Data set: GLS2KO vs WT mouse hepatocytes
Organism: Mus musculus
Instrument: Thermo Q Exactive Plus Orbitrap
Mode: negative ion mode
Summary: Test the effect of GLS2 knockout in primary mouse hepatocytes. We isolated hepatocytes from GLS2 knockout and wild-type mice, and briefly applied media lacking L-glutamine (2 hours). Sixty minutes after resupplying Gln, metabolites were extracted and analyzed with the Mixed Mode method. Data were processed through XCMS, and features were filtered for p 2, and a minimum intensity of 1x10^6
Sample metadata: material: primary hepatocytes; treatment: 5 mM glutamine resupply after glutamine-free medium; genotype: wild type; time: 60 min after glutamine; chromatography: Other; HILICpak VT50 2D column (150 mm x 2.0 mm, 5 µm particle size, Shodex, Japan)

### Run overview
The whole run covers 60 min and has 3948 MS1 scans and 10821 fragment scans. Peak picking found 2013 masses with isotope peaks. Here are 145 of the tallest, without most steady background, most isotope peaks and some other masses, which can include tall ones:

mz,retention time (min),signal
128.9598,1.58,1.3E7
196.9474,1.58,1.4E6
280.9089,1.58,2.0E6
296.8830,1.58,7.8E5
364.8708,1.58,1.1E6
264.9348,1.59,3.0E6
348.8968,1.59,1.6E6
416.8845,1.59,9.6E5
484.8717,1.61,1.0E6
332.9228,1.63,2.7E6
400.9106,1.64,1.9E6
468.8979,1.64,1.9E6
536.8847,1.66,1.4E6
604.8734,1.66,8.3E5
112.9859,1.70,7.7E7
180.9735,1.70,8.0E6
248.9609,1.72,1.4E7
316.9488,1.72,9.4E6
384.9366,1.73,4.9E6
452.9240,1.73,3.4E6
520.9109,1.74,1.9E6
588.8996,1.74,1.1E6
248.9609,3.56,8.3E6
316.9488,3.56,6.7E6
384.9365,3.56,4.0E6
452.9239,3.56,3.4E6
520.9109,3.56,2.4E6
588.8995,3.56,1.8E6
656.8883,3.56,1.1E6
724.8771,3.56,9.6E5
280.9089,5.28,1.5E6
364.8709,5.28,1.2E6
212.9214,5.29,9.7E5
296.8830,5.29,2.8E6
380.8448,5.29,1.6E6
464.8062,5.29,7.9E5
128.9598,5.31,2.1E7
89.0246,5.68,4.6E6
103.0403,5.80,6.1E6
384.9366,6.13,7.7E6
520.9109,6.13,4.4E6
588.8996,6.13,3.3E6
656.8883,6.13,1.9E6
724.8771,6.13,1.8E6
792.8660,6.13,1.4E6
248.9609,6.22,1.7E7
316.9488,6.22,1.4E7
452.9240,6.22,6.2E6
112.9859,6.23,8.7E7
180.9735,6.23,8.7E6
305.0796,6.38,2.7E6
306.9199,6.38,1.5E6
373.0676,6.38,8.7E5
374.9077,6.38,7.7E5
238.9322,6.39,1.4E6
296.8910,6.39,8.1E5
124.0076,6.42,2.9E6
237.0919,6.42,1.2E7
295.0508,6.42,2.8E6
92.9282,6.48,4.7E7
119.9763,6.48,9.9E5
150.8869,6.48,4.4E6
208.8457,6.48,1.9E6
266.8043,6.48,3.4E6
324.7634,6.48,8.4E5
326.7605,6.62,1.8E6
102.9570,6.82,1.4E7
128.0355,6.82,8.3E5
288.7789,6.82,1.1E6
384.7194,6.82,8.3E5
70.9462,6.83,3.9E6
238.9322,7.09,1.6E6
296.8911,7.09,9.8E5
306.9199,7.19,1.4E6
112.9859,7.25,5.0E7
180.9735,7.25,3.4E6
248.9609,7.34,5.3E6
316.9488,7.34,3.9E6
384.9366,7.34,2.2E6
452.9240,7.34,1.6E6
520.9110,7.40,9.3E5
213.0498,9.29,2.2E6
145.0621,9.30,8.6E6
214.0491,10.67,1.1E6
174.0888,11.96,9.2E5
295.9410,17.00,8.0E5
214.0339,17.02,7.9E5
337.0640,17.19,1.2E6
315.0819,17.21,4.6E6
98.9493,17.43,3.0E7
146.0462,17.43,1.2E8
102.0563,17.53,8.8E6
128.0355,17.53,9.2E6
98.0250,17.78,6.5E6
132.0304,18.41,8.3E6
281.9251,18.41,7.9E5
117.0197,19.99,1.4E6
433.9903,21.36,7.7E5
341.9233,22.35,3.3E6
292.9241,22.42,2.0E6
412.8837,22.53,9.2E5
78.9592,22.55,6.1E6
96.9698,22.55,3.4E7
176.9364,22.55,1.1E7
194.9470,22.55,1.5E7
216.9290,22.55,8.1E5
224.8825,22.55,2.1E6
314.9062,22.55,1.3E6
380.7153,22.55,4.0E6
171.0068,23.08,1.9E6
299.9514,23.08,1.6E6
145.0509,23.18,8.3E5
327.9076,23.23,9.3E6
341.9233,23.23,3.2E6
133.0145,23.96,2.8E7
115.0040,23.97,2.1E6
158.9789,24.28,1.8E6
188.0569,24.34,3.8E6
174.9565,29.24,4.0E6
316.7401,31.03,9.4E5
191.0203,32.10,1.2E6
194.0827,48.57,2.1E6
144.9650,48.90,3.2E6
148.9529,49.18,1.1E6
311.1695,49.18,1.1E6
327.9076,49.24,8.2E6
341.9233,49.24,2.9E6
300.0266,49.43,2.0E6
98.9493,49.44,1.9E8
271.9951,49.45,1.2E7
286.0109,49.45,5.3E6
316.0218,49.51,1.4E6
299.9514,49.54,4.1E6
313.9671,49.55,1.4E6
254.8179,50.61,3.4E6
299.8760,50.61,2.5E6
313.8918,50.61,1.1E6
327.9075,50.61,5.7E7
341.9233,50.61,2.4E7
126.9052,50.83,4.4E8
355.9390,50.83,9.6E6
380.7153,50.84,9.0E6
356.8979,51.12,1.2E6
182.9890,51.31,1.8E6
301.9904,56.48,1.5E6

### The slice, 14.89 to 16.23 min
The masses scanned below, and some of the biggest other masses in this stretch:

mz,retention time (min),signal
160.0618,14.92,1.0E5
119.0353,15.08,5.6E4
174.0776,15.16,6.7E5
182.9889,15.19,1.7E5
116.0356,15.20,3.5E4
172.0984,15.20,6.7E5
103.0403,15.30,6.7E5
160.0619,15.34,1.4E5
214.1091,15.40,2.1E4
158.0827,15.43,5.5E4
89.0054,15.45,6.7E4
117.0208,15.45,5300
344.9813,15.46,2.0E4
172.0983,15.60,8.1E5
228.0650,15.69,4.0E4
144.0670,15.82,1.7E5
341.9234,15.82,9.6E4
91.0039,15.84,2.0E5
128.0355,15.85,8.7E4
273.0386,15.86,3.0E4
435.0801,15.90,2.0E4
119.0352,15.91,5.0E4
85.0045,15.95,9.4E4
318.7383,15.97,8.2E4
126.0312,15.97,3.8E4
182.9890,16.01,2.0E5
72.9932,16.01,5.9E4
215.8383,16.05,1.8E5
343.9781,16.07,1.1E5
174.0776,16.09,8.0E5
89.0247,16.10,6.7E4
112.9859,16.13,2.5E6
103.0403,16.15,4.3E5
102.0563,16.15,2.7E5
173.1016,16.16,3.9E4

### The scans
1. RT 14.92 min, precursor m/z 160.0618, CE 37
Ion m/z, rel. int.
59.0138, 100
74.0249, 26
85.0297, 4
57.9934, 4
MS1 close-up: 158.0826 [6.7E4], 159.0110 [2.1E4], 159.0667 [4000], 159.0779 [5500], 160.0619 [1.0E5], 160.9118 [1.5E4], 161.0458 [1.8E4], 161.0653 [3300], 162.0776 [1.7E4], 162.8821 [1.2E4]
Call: The ion is C6H10NO4-. Estimated probability 1.00.
Peak formulas, by exact mass:
  57.9934 CNO2-
  59.0138 C2H3O2-
  74.0249 C2H4NO2- (C4H6O2 lost)
  85.0297 C4H5O2- (C2H5NO2 lost)

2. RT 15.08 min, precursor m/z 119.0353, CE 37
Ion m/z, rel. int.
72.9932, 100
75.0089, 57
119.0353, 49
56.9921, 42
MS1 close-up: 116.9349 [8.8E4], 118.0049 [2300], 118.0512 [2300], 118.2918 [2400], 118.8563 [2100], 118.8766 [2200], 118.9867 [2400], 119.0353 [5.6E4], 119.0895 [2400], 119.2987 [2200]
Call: The ion is C4H7O4-. Estimated probability 1.00.
Peak formulas, by exact mass:
  72.9932 C2HO3- (C2H6O lost)
  75.0089 C2H3O3- (C2H4O lost)
  119.0353 precursor

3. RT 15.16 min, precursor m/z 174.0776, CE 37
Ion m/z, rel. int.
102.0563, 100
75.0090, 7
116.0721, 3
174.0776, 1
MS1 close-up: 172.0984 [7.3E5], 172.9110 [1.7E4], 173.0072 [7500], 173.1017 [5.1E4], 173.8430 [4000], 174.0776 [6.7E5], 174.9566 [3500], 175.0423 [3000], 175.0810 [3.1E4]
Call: Likely formula C7H13NO4 ([M-H]-, ion C7H12NO4-). Estimated probability 0.98. Likely class: Carboxylic acids and derivatives.
Peak formulas, by exact mass:
  75.0090 C2H3O3- (C5H9NO lost)
  102.0563 C4H8NO2- (C3H4O2 lost)
  174.0776 precursor

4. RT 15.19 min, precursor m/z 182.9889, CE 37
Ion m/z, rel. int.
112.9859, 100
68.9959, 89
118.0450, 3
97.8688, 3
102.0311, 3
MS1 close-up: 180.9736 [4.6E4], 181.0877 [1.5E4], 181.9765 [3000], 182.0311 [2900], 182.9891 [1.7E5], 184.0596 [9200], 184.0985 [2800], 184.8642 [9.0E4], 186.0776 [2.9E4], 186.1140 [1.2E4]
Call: The ion is C3HF6O2-. Estimated probability 1.00.
Peak formulas, by exact mass:
  68.9959 CF3-
  112.9859 C2F3O2- (CHF3 lost)

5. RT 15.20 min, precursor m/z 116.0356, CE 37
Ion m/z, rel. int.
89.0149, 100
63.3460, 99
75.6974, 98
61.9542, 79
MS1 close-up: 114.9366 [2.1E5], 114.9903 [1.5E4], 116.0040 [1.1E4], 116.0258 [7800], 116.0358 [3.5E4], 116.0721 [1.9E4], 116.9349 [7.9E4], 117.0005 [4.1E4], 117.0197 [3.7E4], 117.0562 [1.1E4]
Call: Tentative composition C4H6NO3-. This scan alone may not settle the call. Some main peaks are unassigned, so the spectrum may be mixed. The spectrum may be mixed.

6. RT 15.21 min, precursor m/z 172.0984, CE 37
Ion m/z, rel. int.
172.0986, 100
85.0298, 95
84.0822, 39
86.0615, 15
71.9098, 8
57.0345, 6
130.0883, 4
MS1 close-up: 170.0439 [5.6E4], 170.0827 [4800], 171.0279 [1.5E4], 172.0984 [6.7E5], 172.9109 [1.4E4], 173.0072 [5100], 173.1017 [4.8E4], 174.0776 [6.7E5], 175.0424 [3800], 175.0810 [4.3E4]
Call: Likely formula C8H15NO3 ([M-H]-, ion C8H14NO3-). Estimated probability 0.99.
Structure candidates for C8H15NO3 [M-H]-, most likely first:
  CC(C)(C(=O)O)N1CCOCC1: 33%
  something else: 67%
Peak formulas, by exact mass:
  57.0345 C3H5O-
  84.0822 C5H10N- (C3H4O3 lost)
  85.0298 C4H5O2- (C4H9NO lost)
  86.0615 C4H8NO- (C4H6O2 lost)
  172.0986 precursor

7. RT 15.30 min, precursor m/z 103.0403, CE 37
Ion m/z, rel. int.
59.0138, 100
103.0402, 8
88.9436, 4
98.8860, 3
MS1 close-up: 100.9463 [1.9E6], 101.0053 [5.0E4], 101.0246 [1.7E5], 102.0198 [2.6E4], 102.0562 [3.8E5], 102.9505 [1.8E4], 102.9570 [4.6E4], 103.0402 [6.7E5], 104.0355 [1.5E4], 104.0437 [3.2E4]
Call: The ion is C4H7O3-. Estimated probability 1.00.
Peak formulas, by exact mass:
  59.0138 C2H3O2- (C2H4O lost)
  103.0402 precursor

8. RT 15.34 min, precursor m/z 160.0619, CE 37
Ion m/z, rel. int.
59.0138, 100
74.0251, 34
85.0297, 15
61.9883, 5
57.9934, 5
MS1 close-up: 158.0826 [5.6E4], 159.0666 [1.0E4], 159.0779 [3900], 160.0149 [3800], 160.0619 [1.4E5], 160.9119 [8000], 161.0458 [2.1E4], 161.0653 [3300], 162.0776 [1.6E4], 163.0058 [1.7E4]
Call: The ion is C6H10NO4-. Estimated probability 1.00.
Peak formulas, by exact mass:
  57.9934 CNO2-
  59.0138 C2H3O2-
  74.0251 C2H4NO2- (C4H6O2 lost)
  85.0297 C4H5O2- (C2H5NO2 lost)

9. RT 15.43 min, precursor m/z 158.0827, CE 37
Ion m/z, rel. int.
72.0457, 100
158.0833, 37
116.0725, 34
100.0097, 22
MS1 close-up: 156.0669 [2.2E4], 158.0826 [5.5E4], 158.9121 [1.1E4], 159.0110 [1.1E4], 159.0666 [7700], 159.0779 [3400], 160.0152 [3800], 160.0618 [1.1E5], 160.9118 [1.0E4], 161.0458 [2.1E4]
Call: Likely formula C7H13NO3 ([M-H]-, ion C7H12NO3-). Estimated probability 0.90.
Peak formulas, by exact mass:
  72.0457 C3H6NO- (C4H6O2 lost)
  116.0725 C5H10NO2- (C2H2O lost)
  158.0833 precursor

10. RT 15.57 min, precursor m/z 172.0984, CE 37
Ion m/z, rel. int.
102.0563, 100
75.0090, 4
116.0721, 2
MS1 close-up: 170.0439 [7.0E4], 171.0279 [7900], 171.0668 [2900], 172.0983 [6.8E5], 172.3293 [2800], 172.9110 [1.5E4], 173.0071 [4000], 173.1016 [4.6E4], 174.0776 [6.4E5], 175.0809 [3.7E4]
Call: Likely formula C8H15NO3 ([M-H]-, ion C8H14NO3-). Estimated probability 0.98. Likely class: Carboxylic acids and derivatives.
Peak formulas, by exact mass:
  102.0563 C4H8NO2- (C4H6O lost)

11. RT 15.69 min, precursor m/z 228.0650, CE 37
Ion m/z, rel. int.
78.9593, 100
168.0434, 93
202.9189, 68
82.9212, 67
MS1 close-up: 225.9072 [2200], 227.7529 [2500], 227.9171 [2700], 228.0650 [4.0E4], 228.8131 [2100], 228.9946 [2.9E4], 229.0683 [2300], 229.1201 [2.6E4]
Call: Tentative composition C6H15NO6P-. Estimated probability 0.83.
Peak formulas, by exact mass:
  78.9593 O3P-
  168.0434 C4H11NO4P- (C2H4O2 lost)

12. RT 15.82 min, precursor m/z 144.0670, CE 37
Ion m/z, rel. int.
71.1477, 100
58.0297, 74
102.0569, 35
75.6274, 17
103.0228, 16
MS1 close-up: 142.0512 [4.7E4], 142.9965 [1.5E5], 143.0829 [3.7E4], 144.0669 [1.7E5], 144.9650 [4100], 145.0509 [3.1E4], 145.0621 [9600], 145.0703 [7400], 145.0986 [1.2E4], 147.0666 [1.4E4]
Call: [M-H]- of C6H11NO3; best candidate, uncertain: 4-acetamidobutanoate, CC(=O)NCCCC(=O)O. Some main peaks are unassigned, so the spectrum may be mixed.

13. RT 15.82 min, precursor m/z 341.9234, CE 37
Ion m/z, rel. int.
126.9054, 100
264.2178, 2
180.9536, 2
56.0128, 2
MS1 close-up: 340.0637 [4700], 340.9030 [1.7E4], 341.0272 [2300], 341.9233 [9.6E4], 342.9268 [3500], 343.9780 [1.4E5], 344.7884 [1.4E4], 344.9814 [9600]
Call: Reads as inorganic or metal-containing ion. Estimated probability 0.65.

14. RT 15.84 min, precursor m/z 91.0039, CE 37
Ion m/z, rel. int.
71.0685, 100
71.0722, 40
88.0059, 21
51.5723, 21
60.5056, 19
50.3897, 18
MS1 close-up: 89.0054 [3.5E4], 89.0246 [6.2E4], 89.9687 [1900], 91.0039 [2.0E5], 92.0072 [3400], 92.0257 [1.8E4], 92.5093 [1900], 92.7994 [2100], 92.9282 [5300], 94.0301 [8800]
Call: Tentative composition C2H3O4-. Some main peaks are unassigned, so the spectrum may be mixed.

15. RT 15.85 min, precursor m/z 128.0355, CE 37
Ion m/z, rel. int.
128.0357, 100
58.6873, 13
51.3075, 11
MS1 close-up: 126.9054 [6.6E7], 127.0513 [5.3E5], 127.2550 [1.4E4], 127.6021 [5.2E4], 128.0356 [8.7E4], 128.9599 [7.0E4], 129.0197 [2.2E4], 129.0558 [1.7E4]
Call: Tentative composition C5H6NO3-. This scan alone may not settle the call.

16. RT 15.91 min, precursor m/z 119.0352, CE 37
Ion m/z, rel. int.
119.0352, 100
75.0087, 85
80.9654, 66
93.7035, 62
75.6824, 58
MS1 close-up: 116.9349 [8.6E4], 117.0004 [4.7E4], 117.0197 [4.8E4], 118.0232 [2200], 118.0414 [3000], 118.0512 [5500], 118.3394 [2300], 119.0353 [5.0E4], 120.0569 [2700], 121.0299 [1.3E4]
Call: The ion is C4H7O4-. This scan alone may not settle the call. Some main peaks are unassigned, so the spectrum may be mixed.

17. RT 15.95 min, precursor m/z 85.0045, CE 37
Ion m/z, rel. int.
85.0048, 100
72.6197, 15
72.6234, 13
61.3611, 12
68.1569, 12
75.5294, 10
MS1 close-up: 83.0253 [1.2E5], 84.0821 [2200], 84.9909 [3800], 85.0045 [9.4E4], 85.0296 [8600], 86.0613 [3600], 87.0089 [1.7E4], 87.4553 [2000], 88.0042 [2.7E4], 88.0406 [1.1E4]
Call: The ion is C2HN2O2-. This scan alone may not settle the call.

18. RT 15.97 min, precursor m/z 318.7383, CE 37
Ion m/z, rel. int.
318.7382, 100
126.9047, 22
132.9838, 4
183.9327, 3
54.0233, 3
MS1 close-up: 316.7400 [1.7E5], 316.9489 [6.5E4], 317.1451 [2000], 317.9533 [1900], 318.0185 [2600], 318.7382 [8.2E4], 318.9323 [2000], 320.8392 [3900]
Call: Reads as inorganic or metal-containing ion. Estimated probability 0.65.

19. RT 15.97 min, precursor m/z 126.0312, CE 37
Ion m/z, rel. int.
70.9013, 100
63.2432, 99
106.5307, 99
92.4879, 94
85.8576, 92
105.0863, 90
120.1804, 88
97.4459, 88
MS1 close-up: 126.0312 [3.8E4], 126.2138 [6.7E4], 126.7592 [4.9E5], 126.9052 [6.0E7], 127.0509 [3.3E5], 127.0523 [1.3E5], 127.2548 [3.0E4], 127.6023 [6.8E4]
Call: Tentative composition C4H4N3O2-. Another ion of the same compound would help confirm this. Some main peaks are unassigned, so the spectrum may be mixed. The spectrum may be mixed.

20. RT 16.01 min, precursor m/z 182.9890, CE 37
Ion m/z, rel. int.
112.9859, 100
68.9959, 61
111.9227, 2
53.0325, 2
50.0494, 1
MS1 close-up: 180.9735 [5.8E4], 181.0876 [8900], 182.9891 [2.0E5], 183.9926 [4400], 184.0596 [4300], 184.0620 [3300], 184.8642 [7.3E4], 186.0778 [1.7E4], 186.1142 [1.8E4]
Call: Tentative composition C3HF6O2-. Estimated probability 0.83.
Peak formulas, by exact mass:
  68.9959 CF3-
  112.9859 C2F3O2- (CHF3 lost)

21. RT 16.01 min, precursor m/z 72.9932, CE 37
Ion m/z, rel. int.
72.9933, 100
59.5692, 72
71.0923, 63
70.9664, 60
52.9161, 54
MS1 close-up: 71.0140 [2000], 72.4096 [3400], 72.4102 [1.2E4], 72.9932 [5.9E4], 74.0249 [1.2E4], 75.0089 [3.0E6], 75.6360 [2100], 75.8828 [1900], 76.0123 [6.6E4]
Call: Likely formula C2H2O3 ([M-H]-, ion C2HO3-). Some main peaks are unassigned, so the spectrum may be mixed.

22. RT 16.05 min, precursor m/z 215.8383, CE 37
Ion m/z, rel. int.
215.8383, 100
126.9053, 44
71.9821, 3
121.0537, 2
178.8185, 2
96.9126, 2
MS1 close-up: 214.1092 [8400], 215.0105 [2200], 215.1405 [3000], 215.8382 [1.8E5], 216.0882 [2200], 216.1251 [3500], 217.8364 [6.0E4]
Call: Reads as inorganic or metal-containing ion. Estimated probability 0.65.

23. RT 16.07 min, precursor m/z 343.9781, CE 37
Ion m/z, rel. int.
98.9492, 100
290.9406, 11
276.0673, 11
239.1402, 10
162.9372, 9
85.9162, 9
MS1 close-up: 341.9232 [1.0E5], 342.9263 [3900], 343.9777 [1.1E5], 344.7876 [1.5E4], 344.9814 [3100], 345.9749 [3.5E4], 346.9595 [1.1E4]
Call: Reads as inorganic or metal-containing ion. Estimated probability 0.65.

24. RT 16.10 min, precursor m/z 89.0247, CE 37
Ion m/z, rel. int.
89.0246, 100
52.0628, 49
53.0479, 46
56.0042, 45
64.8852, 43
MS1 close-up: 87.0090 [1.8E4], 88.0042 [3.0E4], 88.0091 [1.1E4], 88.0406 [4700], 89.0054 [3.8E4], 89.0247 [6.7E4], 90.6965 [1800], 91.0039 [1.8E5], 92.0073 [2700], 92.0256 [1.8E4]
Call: The ion is C3H5O3-. Some main peaks are unassigned, so the spectrum may be mixed.

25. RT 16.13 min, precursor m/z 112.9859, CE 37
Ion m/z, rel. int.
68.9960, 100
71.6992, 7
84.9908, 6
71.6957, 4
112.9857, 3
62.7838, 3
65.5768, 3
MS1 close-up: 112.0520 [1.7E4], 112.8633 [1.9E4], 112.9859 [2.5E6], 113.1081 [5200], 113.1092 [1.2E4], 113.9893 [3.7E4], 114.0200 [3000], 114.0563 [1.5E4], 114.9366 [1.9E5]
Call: Tentatively Trifluoroacetic acid, O=C(O)C(F)(F)F or a related isomer (C2HF3O2, [M-H]-). Estimated probability 0.52. Likely class: Carboxylic acids and derivatives.
Structure candidates for C2HF3O2 [M-H]-, most likely first:
  Trifluoroacetic acid, O=C(O)C(F)(F)F: 48%
  something else: 52%
Peak formulas, by exact mass:
  68.9960 CF3- (CO2 lost)
  84.9908 CF3O- (CO lost)
  112.9857 precursor

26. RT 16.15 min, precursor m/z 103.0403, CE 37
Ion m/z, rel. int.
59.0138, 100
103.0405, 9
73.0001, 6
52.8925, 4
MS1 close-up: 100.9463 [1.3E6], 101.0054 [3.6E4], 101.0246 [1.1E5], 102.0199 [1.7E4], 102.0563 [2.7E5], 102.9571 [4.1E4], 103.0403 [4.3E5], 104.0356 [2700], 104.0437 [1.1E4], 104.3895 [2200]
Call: The ion is C4H7O3-. This scan alone may not settle the call. Estimated probability 0.98.
Peak formulas, by exact mass:
  59.0138 C2H3O2- (C2H4O lost)
  103.0405 precursor

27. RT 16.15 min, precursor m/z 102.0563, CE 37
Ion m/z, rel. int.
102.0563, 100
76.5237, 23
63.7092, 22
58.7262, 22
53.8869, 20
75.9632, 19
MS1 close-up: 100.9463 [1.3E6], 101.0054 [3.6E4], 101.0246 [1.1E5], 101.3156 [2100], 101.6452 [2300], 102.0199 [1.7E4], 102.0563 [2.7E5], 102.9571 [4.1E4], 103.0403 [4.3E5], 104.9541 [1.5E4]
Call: The ion is C4H8NO2-. May be an in-source fragment. Some main peaks are unassigned, so the spectrum may be mixed.

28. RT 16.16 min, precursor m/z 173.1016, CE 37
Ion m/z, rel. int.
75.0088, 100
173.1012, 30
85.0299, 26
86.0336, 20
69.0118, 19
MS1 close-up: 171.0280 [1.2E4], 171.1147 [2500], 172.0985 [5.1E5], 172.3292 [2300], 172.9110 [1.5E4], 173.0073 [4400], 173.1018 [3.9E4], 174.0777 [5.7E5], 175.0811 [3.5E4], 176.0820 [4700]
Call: Likely formula C8H15NO3 ([M-H]-, ion C8H14NO3-). The selected precursor is its M+1 isotope peak. Estimated probability 0.79.

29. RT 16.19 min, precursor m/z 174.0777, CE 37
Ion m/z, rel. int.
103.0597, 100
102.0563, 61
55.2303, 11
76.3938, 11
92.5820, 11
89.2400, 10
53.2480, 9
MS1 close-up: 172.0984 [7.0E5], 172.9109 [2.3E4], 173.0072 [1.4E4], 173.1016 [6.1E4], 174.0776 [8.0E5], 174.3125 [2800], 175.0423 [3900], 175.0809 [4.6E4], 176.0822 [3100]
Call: Likely formula C7H13NO4 ([M-H]-, ion C7H12NO4-). Some main peaks are unassigned, so the spectrum may be mixed.

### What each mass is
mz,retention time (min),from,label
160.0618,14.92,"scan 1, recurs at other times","C6H10NO4- (perhaps background, or a peak's tail)"
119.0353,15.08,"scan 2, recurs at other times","C4H7O4- (perhaps background, or a peak's tail)"
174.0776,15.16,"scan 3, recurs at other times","probably C7H13NO4 [M-H]- (perhaps background, or a peak's tail)"
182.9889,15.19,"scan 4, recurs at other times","C3HF6O2- (perhaps background, or a peak's tail)"
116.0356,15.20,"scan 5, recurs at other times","tentatively C4H6NO3- (the spectrum may be mixed) (perhaps background, or a peak's tail)"
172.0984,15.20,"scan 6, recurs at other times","probably C8H15NO3 [M-H]- (perhaps background, or a peak's tail)"
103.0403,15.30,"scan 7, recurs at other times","C4H7O3- (perhaps background, or a peak's tail)"
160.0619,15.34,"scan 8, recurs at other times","C6H10NO4- (perhaps background, or a peak's tail)"
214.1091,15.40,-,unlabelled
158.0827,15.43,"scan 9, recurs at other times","probably C7H13NO3 [M-H]- (perhaps background, or a peak's tail)"
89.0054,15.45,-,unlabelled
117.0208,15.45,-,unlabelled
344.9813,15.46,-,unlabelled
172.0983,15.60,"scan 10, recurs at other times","probably C8H15NO3 [M-H]- (perhaps background, or a peak's tail)"
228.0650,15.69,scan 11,tentatively C6H15NO6P-
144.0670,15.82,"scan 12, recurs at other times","tentatively 4-acetamidobutanoate, C6H11NO3 [M-H]- (the spectrum may be mixed) (perhaps background, or a peak's tail)"
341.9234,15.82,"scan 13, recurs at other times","probably an inorganic or metal-containing ion (perhaps background, or a peak's tail)"
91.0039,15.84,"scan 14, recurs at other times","tentatively C2H3O4- (the spectrum may be mixed) (perhaps background, or a peak's tail)"
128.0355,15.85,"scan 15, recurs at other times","tentatively C5H6NO3- (perhaps background, or a peak's tail)"
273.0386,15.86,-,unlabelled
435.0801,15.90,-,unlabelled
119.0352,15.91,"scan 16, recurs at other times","probably C4H7O4- (the spectrum may be mixed) (perhaps background, or a peak's tail)"
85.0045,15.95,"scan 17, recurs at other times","probably C2HN2O2- (perhaps background, or a peak's tail)"
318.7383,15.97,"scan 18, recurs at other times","probably an inorganic or metal-containing ion (perhaps background, or a peak's tail)"
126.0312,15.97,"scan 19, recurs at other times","tentatively C4H4N3O2- (the spectrum may be mixed) (perhaps background, or a peak's tail)"
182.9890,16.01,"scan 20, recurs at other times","tentatively C3HF6O2- (perhaps background, or a peak's tail)"
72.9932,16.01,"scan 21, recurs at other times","probably C2H2O3 [M-H]- (the spectrum may be mixed) (perhaps background, or a peak's tail)"
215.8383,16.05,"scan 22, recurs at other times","probably an inorganic or metal-containing ion (perhaps background, or a peak's tail)"
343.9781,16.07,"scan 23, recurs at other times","probably an inorganic or metal-containing ion (perhaps background, or a peak's tail)"
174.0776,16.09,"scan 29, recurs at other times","probably C7H13NO4 [M-H]- (the spectrum may be mixed) (perhaps background, or a peak's tail)"
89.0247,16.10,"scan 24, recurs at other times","probably C3H5O3- (the spectrum may be mixed) (perhaps background, or a peak's tail)"
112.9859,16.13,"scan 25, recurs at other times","tentatively Trifluoroacetic acid or an isomer, C2HF3O2 [M-H]-, usually a lab contaminant (perhaps background, or a peak's tail)"
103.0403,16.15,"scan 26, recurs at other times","probably C4H7O3- (perhaps background, or a peak's tail)"
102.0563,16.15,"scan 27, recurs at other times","probably C4H8NO2- (the spectrum may be mixed) (perhaps background, or a peak's tail)"
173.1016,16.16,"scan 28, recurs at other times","perhaps an isotope peak of C8H14NO3- (perhaps background, or a peak's tail)"